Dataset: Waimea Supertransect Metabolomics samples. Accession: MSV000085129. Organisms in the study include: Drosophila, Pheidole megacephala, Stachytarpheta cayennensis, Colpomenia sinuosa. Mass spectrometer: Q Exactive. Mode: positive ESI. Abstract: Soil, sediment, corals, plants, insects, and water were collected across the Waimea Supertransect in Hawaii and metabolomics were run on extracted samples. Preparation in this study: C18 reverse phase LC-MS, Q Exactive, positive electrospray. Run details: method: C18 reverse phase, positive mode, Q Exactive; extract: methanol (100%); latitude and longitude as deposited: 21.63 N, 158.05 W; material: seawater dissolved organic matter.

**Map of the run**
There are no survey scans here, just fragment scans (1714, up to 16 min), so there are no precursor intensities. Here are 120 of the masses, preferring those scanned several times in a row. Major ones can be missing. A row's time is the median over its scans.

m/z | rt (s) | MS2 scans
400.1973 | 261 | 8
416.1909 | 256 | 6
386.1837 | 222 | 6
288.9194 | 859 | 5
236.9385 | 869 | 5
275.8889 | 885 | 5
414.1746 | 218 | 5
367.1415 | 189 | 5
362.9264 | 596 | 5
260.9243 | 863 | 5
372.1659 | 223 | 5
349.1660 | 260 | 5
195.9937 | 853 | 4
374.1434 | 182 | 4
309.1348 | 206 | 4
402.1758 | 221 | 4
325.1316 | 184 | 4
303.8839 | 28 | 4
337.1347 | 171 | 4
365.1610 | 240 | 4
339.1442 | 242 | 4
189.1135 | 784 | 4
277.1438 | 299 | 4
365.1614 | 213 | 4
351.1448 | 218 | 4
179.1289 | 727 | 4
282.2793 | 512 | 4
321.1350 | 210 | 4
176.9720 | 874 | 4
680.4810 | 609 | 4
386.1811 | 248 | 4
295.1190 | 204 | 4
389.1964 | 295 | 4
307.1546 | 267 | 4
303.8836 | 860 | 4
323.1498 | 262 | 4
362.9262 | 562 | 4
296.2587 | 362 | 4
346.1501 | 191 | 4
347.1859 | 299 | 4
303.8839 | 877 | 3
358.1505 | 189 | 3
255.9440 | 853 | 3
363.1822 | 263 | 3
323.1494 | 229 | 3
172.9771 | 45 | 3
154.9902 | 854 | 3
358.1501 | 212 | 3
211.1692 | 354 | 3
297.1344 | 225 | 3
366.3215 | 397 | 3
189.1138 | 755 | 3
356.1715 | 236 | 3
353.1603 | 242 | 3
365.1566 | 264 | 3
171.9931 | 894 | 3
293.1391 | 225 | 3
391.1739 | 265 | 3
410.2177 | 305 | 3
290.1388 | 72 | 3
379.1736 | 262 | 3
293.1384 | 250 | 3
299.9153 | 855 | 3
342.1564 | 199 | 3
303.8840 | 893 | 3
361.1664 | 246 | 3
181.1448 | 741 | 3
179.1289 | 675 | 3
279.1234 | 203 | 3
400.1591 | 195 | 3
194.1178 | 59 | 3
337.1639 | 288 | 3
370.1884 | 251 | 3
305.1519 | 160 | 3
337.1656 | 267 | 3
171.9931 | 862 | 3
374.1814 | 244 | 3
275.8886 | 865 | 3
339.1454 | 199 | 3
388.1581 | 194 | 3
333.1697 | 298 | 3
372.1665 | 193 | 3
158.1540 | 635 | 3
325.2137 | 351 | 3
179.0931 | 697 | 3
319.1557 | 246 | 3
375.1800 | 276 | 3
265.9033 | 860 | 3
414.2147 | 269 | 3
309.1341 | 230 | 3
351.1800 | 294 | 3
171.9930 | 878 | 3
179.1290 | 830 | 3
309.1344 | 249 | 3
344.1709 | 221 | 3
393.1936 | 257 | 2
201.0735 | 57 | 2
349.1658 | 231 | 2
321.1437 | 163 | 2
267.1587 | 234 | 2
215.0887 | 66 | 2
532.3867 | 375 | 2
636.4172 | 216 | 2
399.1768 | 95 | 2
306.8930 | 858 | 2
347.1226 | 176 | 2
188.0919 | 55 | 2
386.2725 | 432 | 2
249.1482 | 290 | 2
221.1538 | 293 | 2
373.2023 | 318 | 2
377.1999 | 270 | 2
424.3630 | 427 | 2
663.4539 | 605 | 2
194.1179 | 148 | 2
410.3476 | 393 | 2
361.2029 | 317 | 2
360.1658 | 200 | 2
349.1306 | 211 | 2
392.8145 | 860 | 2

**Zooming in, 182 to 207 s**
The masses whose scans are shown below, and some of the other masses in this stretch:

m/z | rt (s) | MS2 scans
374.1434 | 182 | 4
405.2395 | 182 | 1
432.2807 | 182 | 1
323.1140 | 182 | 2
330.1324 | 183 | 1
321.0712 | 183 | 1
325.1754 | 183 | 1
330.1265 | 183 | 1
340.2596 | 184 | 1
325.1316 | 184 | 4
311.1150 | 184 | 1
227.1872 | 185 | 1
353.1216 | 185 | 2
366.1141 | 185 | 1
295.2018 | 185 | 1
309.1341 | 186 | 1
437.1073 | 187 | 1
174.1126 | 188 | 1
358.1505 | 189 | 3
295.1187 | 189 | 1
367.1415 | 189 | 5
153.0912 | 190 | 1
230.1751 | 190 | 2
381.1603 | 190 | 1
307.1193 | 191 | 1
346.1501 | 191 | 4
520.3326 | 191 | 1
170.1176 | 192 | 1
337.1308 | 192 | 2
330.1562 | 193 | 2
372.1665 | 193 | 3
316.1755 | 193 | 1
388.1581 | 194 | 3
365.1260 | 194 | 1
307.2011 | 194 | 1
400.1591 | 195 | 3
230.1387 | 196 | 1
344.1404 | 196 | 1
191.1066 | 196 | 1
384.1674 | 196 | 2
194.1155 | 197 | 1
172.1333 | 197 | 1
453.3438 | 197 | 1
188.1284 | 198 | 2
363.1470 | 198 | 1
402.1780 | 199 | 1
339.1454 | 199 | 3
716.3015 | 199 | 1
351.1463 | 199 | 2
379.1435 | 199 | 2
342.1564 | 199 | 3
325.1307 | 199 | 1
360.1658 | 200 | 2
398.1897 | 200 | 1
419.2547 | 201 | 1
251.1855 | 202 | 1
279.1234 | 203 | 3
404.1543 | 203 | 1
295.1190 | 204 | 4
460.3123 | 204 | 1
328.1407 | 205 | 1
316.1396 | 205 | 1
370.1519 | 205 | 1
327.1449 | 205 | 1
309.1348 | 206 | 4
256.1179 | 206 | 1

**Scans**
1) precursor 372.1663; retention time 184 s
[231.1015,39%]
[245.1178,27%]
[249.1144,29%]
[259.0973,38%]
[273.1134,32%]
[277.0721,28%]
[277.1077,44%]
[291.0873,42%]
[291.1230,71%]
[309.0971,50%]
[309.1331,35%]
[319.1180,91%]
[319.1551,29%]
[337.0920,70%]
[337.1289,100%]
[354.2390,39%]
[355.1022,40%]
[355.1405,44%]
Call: The ion is C17H26NO8+. (p = 1.00).
Assigned peaks: 231.1015 = C14H15O3+ | 245.1178 = C15H17O3+ | 249.1144 = C14H17O4+ | 259.0973 = C15H15O4+ | 273.1134 = C16H17O4+ | 277.0721 = C14H13O6+ | 277.1077 = C15H17O5+ | 291.0873 = C15H15O6+ | 291.1230 = C16H19O5+ | 309.0971 = C15H17O7+ | 309.1331 = C16H21O6+ | 319.1180 = C17H19O6+ | 337.1289 = C17H21O7+ | 355.1405 = C17H23O8+

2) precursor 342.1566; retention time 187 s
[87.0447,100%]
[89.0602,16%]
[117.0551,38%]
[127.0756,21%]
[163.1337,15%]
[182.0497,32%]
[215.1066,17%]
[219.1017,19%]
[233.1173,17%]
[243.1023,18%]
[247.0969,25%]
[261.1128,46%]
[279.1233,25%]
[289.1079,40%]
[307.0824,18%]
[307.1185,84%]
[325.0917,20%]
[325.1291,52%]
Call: Likely calcium adduct ion: CaC12H30O8+. (p = 0.62)

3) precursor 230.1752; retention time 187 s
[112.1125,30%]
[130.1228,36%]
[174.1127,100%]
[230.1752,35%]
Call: [M+H]+ of C12H23NO3, probably Icaridin, CCC(C)OC(=O)N1CCCCC1CCO. (p = 0.81). Class: Piperidines.
Chance of each structure for C12H23NO3 [M+H]+: Icaridin, CCC(C)OC(=O)N1CCCCC1CCO, p=81% | other, p=19%
Assigned peaks: 112.1125 = C7H14N+ | 130.1228 = C7H16NO+ | 174.1127 = C8H16NO3+ | 230.1752 = C12H24NO3+ precursor

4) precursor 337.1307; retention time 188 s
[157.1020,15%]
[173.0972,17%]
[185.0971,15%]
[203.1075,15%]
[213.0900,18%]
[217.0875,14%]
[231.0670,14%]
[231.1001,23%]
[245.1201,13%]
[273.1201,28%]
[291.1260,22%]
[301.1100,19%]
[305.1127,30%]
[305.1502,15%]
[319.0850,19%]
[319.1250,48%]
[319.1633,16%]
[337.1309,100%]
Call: Precursor loses 2 H2O to 301.1100, CH2O2 to 291.1260. Low-mass fragments fit 157.1020 C12H13+.

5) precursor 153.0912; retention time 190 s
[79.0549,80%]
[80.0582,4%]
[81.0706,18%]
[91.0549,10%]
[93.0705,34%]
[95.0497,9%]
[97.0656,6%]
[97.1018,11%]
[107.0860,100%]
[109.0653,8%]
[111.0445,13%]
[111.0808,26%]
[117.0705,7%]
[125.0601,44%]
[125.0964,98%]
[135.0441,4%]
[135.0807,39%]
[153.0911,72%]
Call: The ion is C9H13O2+. May be an in-source fragment. (p = 1.00).
Assigned peaks: 79.0549 = C6H7+ | 81.0706 = C6H9+ | 91.0549 = C7H7+ | 93.0705 = C7H9+ | 95.0497 = C6H7O+ | 97.0656 = C6H9O+ | 97.1018 = C7H13+ | 107.0860 = C8H11+ | 109.0653 = C7H9O+ | 111.0445 = C6H7O2+ | 111.0808 = C7H11O+ | 117.0705 = C9H9+ | 125.0601 = C7H9O2+ | 125.0964 = C8H13O+ | 135.0807 = C9H11O+ | 153.0911 = C9H13O2+ precursor

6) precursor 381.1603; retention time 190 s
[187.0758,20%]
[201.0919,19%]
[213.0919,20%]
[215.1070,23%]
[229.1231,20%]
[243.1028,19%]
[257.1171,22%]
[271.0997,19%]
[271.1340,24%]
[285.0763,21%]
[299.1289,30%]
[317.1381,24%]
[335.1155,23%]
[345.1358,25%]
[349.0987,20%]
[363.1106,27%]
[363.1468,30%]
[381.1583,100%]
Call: Likely calcium adduct ion: CaC13H31N3O5S+. A better scan would help confirm this. (p = 0.72)

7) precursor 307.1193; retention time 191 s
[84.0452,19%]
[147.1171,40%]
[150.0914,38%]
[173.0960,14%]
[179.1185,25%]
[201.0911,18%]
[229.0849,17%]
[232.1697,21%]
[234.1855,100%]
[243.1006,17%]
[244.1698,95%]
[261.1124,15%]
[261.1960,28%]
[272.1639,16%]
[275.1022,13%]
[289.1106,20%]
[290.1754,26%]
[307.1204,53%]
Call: Tentative composition C16H19O6+. A better scan would help confirm this.

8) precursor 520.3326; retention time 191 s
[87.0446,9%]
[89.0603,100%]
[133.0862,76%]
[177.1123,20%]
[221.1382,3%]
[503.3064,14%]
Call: Neutral formula C22H46O12 ([M+NH4]+); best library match undecaethylene glycol, SMILES OCCOCCOCCOCCOCCOCCOCCOCCOCCOCCOCCO. Compound class: Organic oxygen compounds / Organooxygen compounds.
Assigned peaks: 87.0446 = C4H7O2+ | 89.0603 = C4H9O2+ | 133.0862 = C6H13O3+ | 177.1123 = C8H17O4+ | 503.3064 = C22H47O12+

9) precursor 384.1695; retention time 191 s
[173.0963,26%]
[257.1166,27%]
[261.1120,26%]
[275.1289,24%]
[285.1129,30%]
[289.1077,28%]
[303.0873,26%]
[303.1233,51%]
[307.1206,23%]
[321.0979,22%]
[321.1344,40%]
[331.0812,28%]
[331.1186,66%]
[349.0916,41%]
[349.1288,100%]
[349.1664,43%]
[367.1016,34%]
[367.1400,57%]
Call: Not annotated.

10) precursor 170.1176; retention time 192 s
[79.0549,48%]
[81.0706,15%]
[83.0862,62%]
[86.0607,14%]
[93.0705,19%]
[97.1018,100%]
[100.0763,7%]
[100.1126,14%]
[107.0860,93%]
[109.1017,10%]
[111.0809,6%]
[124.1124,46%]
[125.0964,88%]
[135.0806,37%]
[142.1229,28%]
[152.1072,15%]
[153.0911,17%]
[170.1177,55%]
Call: The ion is C9H16NO2+. (p = 1.00).
Assigned peaks: 79.0549 = C6H7+ | 81.0706 = C6H9+ | 83.0862 = C6H11+ | 86.0607 = C4H8NO+ | 93.0705 = C7H9+ | 97.1018 = C7H13+ | 100.0763 = C5H10NO+ | 100.1126 = C6H14N+ | 107.0860 = C8H11+ | 109.1017 = C8H13+ | 111.0809 = C7H11O+ | 124.1124 = C8H14N+ | 125.0964 = C8H13O+ | 135.0806 = C9H11O+ | 142.1229 = C8H16NO+ | 152.1072 = C9H14NO+ | 153.0911 = C9H13O2+ | 170.1177 = C9H16NO2+ precursor

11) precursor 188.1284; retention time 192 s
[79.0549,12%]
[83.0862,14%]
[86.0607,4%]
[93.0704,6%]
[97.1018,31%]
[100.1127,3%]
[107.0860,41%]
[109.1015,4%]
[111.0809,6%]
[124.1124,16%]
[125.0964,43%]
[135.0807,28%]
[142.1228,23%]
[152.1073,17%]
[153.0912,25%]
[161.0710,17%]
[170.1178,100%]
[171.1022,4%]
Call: Tentatively 9-amino-9-oxononanoic acid, NC(=O)CCCCCCCC(=O)O (C9H17NO3, [M+H]+). (p = 0.53). Class: Fatty Acyls.
Chance of each structure for C9H17NO3 [M+H]+: 9-amino-9-oxononanoic acid, NC(=O)CCCCCCCC(=O)O, p=53% | 8-amino-7-oxononanoic acid, CC(N)C(=O)CCCCCC(=O)O, p=7% | 8-amino-2-methyl-8-oxooctanoic acid, CC(CCCCCC(N)=O)C(=O)O, p=5% | other, p=35%
Assigned peaks: 79.0549 = C6H7+ | 83.0862 = C6H11+ | 93.0704 = C7H9+ | 97.1018 = C7H13+ | 107.0860 = C8H11+ | 111.0809 = C7H11O+ | 124.1124 = C8H14N+ | 125.0964 = C8H13O+ | 135.0807 = C9H11O+ | 142.1228 = C8H16NO+ | 152.1073 = C9H14NO+ | 153.0912 = C9H13O2+ | 170.1178 = C9H16NO2+

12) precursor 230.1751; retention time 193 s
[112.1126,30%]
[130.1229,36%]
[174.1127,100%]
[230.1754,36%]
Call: [M+H]+ of C12H23NO3, probably Icaridin, CCC(C)OC(=O)N1CCCCC1CCO. (p = 0.81). Class: Piperidines.
Chance of each structure for C12H23NO3 [M+H]+: Icaridin, CCC(C)OC(=O)N1CCCCC1CCO, p=81% | other, p=19%
Assigned peaks: 112.1126 = C7H14N+ | 130.1229 = C7H16NO+ | 174.1127 = C8H16NO3+ | 230.1754 = C12H24NO3+ precursor

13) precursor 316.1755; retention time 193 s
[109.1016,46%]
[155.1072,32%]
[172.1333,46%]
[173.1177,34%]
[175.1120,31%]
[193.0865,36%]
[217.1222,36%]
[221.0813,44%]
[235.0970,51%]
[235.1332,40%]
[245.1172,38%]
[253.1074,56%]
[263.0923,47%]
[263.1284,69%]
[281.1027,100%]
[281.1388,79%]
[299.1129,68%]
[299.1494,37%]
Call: The ion is C15H26NO6+. (p = 0.99).
Assigned peaks: 109.1016 = C8H13+ | 155.1072 = C9H15O2+ | 172.1333 = C9H18NO2+ | 173.1177 = C9H17O3+ | 175.1120 = C12H15O+ | 217.1222 = C14H17O2+ | 221.0813 = C12H13O4+ | 235.0970 = C13H15O4+ | 235.1332 = C14H19O3+ | 245.1172 = C15H17O3+ | 253.1074 = C13H17O5+ | 263.1284 = C15H19O4+ | 281.1388 = C15H21O5+ | 299.1494 = C15H23O6+

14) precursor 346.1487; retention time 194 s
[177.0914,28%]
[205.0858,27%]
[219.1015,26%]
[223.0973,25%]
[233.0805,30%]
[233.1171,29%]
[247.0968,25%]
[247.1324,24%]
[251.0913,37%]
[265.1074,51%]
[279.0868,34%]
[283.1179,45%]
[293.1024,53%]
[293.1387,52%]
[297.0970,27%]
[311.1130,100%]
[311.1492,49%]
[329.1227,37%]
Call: Likely formula C15H20O8 ([M+NH4]+, ion C15H24NO8+). (p = 0.95).
Assigned peaks: 177.0914 = C11H13O2+ | 205.0858 = C12H13O3+ | 219.1015 = C13H15O3+ | 223.0973 = C12H15O4+ | 233.1171 = C14H17O3+ | 247.0968 = C14H15O4+ | 251.0913 = C13H15O5+ | 265.1074 = C14H17O5+ | 279.0868 = C14H15O6+ | 283.1179 = C14H19O6+ | 293.1024 = C15H17O6+ | 297.0970 = C14H17O7+ | 311.1130 = C15H19O7+

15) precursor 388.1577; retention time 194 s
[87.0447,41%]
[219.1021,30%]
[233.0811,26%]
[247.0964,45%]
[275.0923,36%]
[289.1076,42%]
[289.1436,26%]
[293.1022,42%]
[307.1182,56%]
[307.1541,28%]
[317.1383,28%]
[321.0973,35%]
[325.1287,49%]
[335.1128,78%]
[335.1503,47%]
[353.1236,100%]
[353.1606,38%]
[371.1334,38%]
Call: The ion is C17H26NO9+. (p = 1.00). Class: Prenol lipids.
Assigned peaks: 87.0447 = C4H7O2+ | 219.1021 = C13H15O3+ | 247.0964 = C14H15O4+ | 275.0923 = C15H15O5+ | 289.1076 = C16H17O5+ | 293.1022 = C15H17O6+ | 307.1182 = C16H19O6+ | 321.0973 = C16H17O7+ | 325.1287 = C16H21O7+ | 335.1128 = C17H19O7+ | 353.1236 = C17H21O8+ | 371.1334 = C17H23O9+

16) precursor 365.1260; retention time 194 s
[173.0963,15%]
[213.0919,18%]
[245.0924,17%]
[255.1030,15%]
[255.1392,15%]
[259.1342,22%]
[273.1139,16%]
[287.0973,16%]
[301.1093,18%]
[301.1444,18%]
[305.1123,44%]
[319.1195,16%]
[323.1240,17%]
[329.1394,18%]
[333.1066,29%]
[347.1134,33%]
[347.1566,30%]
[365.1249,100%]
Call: No confident match or formula.

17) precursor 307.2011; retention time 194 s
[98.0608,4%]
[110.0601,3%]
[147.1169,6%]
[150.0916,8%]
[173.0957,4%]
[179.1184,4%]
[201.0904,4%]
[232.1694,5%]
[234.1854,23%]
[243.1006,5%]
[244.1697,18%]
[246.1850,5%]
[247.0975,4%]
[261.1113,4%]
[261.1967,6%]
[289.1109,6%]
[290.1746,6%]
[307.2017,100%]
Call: Precursor loses NH3 to 290.1746, CH2O2 to 261.1967, C2H5NO2 to 232.1694. Formula candidates: C17H27N2O3+ 0.92. The first would be C17H26N2O3 as [M+H]+. Under C17H27N2O3+: peaks explained: 261.1967 C16H25N2O+, 246.1850 C16H24NO+, 244.1697 C16H22NO+, 234.1854 C15H24NO+, 179.1184 C10H15N2O+, 150.0916 C9H12NO+, 147.1169 C11H15+, 110.0601 C6H8NO+, 98.0608 C5H8NO+.

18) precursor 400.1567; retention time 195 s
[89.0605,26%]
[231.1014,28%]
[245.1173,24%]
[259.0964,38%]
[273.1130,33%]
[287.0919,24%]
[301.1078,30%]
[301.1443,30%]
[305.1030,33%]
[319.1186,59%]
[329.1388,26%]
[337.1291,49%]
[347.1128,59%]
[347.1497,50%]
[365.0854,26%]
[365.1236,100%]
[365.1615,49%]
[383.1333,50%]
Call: Low-mass fragments fit 89.0605 C4H9O2+.

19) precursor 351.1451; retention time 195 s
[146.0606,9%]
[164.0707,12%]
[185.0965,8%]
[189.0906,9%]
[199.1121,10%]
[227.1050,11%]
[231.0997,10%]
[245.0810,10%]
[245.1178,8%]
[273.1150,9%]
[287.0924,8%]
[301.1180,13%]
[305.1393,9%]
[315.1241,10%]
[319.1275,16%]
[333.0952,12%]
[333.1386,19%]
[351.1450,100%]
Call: Likely formula C18H22O7 ([M+H]+, ion C18H23O7+). A better scan would help confirm this. (p = 0.85).
Chance of each structure for C18H22O7 [M+H]+: CC1C(=O)OC2CC34C5CC(C(C)(C)C)C3C(=O)OC4(C(=O)O5)C21O, p=10% | CCC1OC(=O)C=C2C3(C)C(O)CC(O)C4(C)C(=O)OC(C43)C3OC213 (in silico), p=6% | CC(C)C1OC(=O)C2=C1C(O)C1OC(=O)C3(C)C(O)C4OC4C2(C)C13, p=5% | CC(O)C1OC(=O)C=C2C3(C)C(O)CCC4(C)C(=O)OC(C43)C3OC213, p=5% | CCc1oc(=O)cc2c1CC1OC(=O)C3(C)C(O)C(O)C(O)C2(C)C13, p=4% | other, p=70%
Assigned peaks: 185.0965 = C13H13O+ | 199.1121 = C14H15O+ | 245.0810 = C14H13O4+ | 245.1178 = C15H17O3+ | 287.0924 = C16H15O5+ | 305.1393 = C17H21O5+ | 315.1241 = C18H19O5+ | 351.1450 = C18H23O7+ precursor

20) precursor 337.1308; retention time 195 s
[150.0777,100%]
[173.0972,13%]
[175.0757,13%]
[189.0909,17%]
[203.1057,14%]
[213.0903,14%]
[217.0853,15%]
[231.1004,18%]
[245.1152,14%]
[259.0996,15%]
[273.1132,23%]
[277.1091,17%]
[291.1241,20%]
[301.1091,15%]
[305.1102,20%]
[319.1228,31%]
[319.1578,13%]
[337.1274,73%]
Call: Likely calcium adduct ion: CaC14H26O5Na+. (p = 0.58)

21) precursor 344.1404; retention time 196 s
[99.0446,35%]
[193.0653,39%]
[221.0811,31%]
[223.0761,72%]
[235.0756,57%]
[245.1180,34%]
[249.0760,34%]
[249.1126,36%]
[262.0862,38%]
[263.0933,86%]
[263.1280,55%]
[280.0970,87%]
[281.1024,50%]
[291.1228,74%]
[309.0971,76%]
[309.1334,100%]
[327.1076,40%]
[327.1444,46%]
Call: Low-mass fragments fit 99.0446 C5H7O2+.

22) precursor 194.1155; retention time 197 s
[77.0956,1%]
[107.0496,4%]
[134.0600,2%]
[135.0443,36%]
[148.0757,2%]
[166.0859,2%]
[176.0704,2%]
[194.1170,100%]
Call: The ion is C9H17NNaO2+. Another ion of the same compound would help confirm this.

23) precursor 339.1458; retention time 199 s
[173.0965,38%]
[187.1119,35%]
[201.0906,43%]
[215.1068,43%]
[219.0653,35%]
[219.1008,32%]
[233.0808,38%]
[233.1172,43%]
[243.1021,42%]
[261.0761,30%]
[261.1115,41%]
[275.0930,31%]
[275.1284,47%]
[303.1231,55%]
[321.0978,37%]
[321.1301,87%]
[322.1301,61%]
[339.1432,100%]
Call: Likely metal adduct ion. (p = 0.54)

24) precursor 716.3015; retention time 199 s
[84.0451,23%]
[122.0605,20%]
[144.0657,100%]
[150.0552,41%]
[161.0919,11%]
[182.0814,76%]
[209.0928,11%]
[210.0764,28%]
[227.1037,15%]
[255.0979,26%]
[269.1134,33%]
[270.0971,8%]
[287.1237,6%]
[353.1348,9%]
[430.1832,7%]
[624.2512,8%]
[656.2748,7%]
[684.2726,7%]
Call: Tentative composition C30H46N5O15+. (p = 0.54).
Assigned peaks: 84.0451 = C4H6NO+ | 122.0605 = C7H8NO+ | 144.0657 = C6H10NO3+ | 150.0552 = C8H8NO2+ | 161.0919 = C6H13N2O3+ | 182.0814 = C9H12NO3+ | 209.0928 = C10H13N2O3+ | 210.0764 = C10H12NO4+ | 227.1037 = C10H15N2O4+ | 255.0979 = C11H15N2O5+ | 269.1134 = C12H17N2O5+ | 430.1832 = C18H28N3O9+ | 684.2726 = C29H42N5O14+

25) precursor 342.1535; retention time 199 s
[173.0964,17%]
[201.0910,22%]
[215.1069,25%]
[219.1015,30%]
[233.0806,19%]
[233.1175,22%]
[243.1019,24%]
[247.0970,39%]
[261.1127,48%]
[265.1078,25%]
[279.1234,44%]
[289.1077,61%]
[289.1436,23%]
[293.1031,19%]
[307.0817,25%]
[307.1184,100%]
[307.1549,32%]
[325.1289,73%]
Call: Likely calcium adduct ion: CaC16H29NO2Cl+. (p = 0.54)

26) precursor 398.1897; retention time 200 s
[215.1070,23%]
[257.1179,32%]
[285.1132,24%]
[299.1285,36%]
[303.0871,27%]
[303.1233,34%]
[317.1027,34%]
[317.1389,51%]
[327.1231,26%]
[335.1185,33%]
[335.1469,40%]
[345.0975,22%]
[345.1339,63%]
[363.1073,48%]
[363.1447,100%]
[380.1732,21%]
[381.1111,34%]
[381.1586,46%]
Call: Likely metal adduct ion. (p = 0.52)

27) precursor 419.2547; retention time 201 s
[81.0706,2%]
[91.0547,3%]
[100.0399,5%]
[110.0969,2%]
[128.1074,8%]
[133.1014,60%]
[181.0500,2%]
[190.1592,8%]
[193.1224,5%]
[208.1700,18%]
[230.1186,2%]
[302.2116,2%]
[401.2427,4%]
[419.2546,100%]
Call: Formula candidates: C23H35N2O5+ 0.89. The first would be C23H34N2O5 as [M+H]+. Under C23H35N2O5+: peaks explained: 208.1700 C13H22NO+, 193.1224 C12H17O2+, 190.1592 C13H20N+, 181.0500 C9H9O4+, 133.1014 C10H13+, 128.1074 C7H14NO+, 100.0399 C4H6NO2+, 91.0547 C7H7+.

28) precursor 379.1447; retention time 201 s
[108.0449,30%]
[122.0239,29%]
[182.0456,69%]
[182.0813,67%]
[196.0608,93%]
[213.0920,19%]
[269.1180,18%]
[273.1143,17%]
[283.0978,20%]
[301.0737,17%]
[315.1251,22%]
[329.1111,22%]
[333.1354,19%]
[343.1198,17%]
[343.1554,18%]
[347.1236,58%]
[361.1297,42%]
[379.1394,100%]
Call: Likely calcium adduct ion: CaC15H30NO5Cl+. (p = 0.61)

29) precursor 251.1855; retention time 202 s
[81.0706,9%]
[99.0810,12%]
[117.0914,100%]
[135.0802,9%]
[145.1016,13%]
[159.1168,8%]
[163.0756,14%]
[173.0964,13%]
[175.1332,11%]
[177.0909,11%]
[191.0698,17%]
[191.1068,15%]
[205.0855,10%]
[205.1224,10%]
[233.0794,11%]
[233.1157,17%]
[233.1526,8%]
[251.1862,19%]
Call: The ion is C12H27O5+. A better scan would help confirm this.

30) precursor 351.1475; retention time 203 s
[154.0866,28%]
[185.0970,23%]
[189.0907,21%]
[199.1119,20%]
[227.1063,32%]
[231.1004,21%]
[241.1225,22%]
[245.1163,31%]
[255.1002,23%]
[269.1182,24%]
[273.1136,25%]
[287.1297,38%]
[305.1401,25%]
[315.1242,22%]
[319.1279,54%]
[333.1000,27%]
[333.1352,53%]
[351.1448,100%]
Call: No confident match or formula.

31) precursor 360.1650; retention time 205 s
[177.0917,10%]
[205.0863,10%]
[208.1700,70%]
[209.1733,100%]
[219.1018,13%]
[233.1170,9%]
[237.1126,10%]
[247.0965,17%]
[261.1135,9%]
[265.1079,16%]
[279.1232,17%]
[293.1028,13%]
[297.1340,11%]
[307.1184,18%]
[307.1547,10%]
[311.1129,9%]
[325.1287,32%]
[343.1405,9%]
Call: The ion is C16H26NO8+. (p = 0.98).
Assigned peaks: 177.0917 = C11H13O2+ | 208.1700 = C13H22NO+ | 219.1018 = C13H15O3+ | 233.1170 = C14H17O3+ | 237.1126 = C13H17O4+ | 247.0965 = C14H15O4+ | 261.1135 = C15H17O4+ | 265.1079 = C14H17O5+ | 279.1232 = C15H19O5+ | 293.1028 = C15H17O6+ | 297.1340 = C15H21O6+ | 307.1184 = C16H19O6+ | 311.1129 = C15H19O7+ | 325.1287 = C16H21O7+ | 343.1405 = C16H23O8+

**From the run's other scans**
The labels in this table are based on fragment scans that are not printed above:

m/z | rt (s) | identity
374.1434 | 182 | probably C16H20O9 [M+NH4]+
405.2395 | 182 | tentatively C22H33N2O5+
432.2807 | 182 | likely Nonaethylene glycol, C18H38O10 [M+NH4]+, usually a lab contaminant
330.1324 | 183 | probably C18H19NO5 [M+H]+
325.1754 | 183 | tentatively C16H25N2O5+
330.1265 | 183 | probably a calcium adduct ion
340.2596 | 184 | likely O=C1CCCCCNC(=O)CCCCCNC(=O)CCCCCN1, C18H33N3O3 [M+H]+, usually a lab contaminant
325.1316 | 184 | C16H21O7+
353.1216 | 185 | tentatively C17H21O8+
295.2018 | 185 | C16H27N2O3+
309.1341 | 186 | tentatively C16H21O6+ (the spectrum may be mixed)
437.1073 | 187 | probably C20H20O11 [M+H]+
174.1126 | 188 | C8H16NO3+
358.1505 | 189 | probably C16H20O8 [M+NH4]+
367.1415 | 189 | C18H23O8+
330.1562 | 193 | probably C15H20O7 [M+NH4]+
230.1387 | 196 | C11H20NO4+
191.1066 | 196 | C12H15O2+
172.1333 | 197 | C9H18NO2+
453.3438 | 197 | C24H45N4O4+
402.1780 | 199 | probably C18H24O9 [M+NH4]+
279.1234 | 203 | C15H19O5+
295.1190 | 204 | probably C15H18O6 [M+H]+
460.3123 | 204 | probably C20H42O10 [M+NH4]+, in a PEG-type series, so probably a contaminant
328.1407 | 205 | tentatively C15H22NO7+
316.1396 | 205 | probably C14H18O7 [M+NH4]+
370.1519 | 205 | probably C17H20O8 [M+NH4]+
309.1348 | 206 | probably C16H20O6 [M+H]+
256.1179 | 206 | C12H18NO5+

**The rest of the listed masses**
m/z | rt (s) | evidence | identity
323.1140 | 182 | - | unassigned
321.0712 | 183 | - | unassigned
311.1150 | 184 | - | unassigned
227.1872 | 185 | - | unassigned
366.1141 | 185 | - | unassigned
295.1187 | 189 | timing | probably [M+H-H2O]+ of the molecule that gives 330.1562 (C15H20O7)
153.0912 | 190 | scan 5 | C9H13O2+
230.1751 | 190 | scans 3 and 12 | likely Icaridin, C12H23NO3 [M+H]+
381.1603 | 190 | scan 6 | probably a calcium adduct ion
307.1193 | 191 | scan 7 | tentatively C16H19O6+
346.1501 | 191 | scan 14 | probably C15H20O8 [M+NH4]+
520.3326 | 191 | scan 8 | putatively undecaethylene glycol, C22H46O12 [M+NH4]+, usually a lab contaminant
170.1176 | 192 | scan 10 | C9H16NO2+
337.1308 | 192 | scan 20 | probably a calcium adduct ion
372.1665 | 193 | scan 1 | C17H26NO8+
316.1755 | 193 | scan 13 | C15H26NO6+
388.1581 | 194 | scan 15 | C17H26NO9+
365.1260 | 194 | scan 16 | unassigned
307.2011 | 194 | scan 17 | unassigned
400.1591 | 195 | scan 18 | unassigned
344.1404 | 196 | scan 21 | unassigned
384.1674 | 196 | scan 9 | unassigned
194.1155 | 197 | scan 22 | probably C9H17NNaO2+
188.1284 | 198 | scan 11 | tentatively 9-amino-9-oxononanoic acid, C9H17NO3 [M+H]+
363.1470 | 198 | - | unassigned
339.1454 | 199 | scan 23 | probably a metal adduct ion
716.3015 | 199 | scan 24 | tentatively C30H46N5O15+
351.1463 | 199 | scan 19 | probably C18H22O7 [M+H]+
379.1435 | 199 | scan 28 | probably a calcium adduct ion
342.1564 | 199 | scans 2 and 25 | probably a calcium adduct ion
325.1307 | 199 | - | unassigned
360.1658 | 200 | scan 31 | C16H26NO8+
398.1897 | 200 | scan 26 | probably a metal adduct ion
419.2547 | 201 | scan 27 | unassigned
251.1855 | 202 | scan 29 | probably C12H27O5+
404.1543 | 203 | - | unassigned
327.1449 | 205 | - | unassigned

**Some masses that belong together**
- At 193 s, 2 masses probably come from one molecule, C15H20O7: 330.1562 [M+NH4]+ and 295.1187 [M+H-H2O]+.